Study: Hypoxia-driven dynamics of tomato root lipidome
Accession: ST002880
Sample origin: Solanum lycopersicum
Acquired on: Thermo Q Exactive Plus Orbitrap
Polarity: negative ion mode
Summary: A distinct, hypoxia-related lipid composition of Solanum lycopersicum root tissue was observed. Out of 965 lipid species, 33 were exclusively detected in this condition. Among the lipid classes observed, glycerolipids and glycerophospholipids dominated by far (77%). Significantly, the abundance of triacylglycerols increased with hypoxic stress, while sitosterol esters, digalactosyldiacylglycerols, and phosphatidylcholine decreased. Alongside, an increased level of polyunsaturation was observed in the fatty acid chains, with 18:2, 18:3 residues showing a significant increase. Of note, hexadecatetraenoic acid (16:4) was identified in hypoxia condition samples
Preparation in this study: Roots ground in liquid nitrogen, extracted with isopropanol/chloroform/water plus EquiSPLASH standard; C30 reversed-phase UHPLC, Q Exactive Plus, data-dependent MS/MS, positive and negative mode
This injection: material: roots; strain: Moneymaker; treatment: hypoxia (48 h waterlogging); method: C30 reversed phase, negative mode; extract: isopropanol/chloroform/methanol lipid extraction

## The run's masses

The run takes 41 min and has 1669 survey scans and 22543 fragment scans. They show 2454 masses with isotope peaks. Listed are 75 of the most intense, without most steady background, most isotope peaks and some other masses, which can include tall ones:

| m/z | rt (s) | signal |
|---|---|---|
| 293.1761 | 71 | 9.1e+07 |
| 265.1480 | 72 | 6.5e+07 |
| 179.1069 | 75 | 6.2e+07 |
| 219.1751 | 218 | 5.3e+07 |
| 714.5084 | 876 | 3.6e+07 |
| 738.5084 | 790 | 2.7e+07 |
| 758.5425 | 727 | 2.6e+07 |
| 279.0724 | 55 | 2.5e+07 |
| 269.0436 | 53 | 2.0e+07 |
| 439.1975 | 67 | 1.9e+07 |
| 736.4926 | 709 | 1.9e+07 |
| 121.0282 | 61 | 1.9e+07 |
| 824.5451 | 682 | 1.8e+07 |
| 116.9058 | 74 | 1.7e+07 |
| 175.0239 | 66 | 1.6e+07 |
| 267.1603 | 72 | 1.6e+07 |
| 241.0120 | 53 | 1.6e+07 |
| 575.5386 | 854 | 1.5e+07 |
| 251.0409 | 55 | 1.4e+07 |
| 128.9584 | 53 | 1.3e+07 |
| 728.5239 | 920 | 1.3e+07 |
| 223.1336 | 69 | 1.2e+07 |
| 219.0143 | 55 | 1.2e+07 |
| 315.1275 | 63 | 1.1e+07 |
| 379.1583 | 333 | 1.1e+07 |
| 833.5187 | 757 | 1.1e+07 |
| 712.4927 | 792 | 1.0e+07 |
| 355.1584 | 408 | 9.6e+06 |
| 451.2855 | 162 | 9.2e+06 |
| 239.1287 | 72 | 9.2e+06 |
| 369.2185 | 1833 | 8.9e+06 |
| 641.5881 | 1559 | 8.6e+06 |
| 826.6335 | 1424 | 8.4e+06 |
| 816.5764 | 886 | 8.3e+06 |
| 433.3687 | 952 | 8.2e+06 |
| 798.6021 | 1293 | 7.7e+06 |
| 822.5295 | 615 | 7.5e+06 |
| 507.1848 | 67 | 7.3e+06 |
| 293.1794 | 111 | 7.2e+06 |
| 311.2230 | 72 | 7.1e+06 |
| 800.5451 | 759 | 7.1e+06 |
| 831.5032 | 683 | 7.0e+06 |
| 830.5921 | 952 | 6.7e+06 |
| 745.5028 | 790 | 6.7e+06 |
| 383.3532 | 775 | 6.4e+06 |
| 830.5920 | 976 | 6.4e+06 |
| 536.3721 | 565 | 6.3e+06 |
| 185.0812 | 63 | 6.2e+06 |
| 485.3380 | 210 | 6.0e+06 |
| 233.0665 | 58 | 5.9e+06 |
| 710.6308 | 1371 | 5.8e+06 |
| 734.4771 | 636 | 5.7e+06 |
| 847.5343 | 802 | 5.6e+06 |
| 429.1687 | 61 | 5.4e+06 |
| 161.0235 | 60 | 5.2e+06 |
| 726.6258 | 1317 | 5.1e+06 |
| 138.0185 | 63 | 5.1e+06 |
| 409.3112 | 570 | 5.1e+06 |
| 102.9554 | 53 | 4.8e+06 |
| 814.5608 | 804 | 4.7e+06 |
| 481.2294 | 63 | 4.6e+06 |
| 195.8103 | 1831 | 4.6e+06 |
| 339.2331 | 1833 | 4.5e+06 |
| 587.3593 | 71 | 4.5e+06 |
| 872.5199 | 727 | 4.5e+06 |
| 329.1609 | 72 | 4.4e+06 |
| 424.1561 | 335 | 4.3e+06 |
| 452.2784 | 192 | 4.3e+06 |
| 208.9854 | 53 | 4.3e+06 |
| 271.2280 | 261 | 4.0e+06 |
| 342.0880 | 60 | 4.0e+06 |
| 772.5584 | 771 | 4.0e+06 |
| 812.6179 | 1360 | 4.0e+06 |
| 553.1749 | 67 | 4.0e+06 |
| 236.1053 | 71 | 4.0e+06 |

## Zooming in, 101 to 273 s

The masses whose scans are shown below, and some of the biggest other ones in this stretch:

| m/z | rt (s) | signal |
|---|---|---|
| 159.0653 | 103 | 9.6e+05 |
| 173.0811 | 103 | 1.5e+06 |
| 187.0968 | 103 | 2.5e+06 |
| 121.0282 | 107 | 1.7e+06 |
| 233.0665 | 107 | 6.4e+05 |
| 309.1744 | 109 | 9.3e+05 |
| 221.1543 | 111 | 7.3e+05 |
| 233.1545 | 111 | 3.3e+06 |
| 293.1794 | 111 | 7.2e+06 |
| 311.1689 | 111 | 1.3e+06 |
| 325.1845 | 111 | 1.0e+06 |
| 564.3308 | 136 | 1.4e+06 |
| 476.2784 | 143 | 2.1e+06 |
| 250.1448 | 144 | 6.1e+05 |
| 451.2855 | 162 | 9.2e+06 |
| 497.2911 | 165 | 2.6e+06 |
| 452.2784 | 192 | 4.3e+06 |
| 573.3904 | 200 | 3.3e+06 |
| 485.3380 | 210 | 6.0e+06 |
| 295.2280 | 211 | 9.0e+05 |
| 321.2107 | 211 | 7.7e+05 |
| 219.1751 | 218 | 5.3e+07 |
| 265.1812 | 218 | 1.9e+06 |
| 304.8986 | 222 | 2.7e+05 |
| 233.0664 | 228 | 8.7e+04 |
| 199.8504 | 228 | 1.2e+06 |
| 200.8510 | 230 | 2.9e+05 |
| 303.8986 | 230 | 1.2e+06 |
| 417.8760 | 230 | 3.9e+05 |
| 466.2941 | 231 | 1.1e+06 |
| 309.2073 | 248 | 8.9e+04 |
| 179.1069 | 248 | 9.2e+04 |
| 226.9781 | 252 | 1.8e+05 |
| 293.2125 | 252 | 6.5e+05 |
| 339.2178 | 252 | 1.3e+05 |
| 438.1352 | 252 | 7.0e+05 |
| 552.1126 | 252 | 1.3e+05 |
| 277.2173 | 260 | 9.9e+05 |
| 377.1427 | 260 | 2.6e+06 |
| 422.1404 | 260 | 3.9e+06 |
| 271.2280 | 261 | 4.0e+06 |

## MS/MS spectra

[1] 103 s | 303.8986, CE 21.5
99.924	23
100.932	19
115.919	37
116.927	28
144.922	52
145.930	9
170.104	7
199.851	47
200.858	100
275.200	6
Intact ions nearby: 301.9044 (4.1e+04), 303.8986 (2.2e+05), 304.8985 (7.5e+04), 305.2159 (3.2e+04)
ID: Reads as inorganic or metal-containing ion.

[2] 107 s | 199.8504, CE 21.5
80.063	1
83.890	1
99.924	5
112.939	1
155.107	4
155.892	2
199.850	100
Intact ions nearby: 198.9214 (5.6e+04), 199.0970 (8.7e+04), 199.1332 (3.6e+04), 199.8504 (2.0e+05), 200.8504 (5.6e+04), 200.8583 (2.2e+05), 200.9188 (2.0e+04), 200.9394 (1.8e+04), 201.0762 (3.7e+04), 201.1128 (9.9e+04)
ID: Reads as inorganic or metal-containing ion.

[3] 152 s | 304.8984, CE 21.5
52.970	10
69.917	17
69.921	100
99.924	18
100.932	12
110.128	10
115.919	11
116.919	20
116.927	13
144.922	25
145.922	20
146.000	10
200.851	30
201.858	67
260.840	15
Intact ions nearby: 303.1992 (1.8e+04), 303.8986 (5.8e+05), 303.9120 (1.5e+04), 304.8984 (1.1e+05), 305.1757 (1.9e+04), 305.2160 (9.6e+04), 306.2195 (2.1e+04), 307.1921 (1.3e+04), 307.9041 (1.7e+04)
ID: Reads as inorganic or metal-containing ion. The spectrum may be mixed.

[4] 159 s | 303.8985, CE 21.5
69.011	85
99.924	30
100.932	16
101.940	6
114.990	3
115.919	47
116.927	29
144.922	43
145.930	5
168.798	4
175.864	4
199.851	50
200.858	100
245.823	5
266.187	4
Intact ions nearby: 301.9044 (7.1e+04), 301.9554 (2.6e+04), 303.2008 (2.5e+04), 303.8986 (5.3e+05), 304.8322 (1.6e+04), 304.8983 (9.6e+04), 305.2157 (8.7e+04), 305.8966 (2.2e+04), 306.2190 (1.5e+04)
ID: Reads as inorganic or metal-containing ion.

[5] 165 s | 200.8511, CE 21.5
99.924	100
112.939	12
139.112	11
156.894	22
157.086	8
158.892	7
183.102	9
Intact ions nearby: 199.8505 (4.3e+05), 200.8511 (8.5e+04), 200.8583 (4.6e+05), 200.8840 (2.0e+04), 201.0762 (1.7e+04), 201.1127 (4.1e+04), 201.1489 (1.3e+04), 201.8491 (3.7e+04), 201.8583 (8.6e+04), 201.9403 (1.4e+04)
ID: Reads as inorganic or metal-containing ion. A better scan would help confirm this. The spectrum may be mixed.

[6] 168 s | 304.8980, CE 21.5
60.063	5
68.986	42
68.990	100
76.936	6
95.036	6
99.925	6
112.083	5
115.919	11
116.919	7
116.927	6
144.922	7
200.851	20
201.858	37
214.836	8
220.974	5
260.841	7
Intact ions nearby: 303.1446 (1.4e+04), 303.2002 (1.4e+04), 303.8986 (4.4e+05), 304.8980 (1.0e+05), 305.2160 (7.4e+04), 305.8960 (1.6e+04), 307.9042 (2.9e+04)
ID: Reads as inorganic or metal-containing ion.

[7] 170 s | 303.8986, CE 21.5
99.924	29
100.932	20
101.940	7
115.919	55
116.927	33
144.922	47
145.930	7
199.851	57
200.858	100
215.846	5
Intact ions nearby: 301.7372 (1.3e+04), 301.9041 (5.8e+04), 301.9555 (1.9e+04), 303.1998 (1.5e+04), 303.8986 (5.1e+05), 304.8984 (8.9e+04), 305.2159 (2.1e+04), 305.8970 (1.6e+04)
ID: Reads as inorganic or metal-containing ion.

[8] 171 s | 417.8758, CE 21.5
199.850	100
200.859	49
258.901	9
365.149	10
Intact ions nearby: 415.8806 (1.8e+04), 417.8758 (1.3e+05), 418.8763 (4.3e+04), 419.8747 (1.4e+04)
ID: Reads as inorganic or metal-containing ion.

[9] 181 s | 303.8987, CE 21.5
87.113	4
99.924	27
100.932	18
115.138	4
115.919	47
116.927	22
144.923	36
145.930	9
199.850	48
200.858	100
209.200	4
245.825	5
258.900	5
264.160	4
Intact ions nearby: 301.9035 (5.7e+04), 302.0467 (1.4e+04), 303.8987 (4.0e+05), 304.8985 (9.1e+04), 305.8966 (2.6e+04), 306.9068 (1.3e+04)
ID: Reads as inorganic or metal-containing ion.

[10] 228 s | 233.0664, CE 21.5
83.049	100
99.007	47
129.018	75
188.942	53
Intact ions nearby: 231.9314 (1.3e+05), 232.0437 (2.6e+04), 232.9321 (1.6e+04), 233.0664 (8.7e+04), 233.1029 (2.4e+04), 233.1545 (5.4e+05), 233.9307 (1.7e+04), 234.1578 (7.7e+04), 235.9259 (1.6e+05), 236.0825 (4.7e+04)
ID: Best ion formula, uncertain: C9H13O7-. This ion alone may not settle the call. The spectrum may be mixed.

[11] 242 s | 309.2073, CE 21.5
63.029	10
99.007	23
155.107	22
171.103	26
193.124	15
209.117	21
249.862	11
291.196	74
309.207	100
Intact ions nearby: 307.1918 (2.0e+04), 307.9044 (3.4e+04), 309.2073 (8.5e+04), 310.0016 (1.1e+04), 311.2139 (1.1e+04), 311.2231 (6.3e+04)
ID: Ion C18H29O4-, likely [M-H]- of C18H30O4; structure open. A better scan would help confirm this.
Annotated peaks:
  309.207: precursor
  291.196: C18H27O3- (loss of H2O)
  193.124: C12H17O2-
  171.103: C9H15O3-
  155.107: C9H15O2-

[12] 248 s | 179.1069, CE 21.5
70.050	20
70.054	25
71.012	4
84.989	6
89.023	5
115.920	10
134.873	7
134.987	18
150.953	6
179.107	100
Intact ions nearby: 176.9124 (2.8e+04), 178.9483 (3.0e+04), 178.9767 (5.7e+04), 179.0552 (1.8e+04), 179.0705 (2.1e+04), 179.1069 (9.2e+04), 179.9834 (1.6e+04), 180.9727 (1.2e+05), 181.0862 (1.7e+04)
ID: Reads as inorganic or metal-containing ion. A better scan would help confirm this. The spectrum may be mixed.

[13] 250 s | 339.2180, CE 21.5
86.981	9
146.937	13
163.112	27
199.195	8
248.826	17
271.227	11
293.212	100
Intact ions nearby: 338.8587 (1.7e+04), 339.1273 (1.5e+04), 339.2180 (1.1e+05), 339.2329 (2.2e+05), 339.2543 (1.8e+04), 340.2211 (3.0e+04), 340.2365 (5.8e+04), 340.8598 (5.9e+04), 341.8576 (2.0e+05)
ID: Best ion formula, uncertain: C19H31O5-. The spectrum may be mixed.
Annotated peaks:
  293.212: C18H29O3- (loss of CH2O2)
  163.112: C11H15O-

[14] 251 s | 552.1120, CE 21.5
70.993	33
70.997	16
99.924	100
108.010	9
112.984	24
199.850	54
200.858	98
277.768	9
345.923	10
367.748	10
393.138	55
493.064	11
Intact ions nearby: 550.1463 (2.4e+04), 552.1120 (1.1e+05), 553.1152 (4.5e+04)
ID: Reads as inorganic or metal-containing ion.

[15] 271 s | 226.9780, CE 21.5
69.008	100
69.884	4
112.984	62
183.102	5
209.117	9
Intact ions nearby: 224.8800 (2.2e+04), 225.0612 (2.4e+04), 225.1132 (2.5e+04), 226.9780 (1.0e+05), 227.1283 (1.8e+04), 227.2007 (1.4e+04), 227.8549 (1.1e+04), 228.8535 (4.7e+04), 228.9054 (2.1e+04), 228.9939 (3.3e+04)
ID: Reads as inorganic or metal-containing ion. A better scan would help confirm this.

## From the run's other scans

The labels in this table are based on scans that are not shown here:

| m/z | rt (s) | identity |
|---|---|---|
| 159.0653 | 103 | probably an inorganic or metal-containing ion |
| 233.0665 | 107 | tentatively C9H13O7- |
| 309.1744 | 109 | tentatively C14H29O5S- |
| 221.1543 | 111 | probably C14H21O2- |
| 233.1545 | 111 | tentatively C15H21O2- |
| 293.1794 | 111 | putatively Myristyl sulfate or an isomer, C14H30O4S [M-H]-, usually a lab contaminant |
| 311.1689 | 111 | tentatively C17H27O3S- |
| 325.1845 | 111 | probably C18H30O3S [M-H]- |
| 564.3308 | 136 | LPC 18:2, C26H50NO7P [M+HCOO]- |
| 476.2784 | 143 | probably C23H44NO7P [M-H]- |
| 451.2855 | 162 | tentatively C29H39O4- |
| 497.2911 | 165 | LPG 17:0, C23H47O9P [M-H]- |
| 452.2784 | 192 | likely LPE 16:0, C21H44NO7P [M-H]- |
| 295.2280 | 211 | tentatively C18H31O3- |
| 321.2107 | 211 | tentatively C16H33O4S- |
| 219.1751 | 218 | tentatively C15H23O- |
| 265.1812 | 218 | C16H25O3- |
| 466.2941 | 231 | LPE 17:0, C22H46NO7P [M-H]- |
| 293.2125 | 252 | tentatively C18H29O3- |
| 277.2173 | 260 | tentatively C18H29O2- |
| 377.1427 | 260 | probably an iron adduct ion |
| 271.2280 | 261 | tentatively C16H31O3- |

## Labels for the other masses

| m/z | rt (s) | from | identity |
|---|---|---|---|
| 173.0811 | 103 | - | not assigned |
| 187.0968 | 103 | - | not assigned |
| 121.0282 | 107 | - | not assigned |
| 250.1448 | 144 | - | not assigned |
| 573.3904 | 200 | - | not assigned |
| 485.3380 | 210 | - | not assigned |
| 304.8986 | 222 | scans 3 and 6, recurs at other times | probably an inorganic or metal-containing ion (perhaps background, or a peak's tail) |
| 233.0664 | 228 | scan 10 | tentatively C9H13O7- (the spectrum may be mixed) |
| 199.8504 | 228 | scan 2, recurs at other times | probably an inorganic or metal-containing ion (perhaps background, or a peak's tail) |
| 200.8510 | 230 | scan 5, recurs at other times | probably an inorganic or metal-containing ion (perhaps background, or a peak's tail) |
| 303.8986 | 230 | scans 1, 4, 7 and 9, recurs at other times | probably an inorganic or metal-containing ion (perhaps background, or a peak's tail) |
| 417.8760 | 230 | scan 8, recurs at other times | probably an inorganic or metal-containing ion (perhaps background, or a peak's tail) |
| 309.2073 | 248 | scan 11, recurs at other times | probably C18H30O4 [M-H]- (perhaps background, or a peak's tail) |
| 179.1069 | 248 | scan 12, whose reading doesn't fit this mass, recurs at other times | not assigned (perhaps background, or a peak's tail) |
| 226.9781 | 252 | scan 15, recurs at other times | probably an inorganic or metal-containing ion (perhaps background, or a peak's tail) |
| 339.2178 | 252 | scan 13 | tentatively C19H31O5- (the spectrum may be mixed) |
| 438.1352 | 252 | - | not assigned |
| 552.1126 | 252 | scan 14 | probably an inorganic or metal-containing ion |
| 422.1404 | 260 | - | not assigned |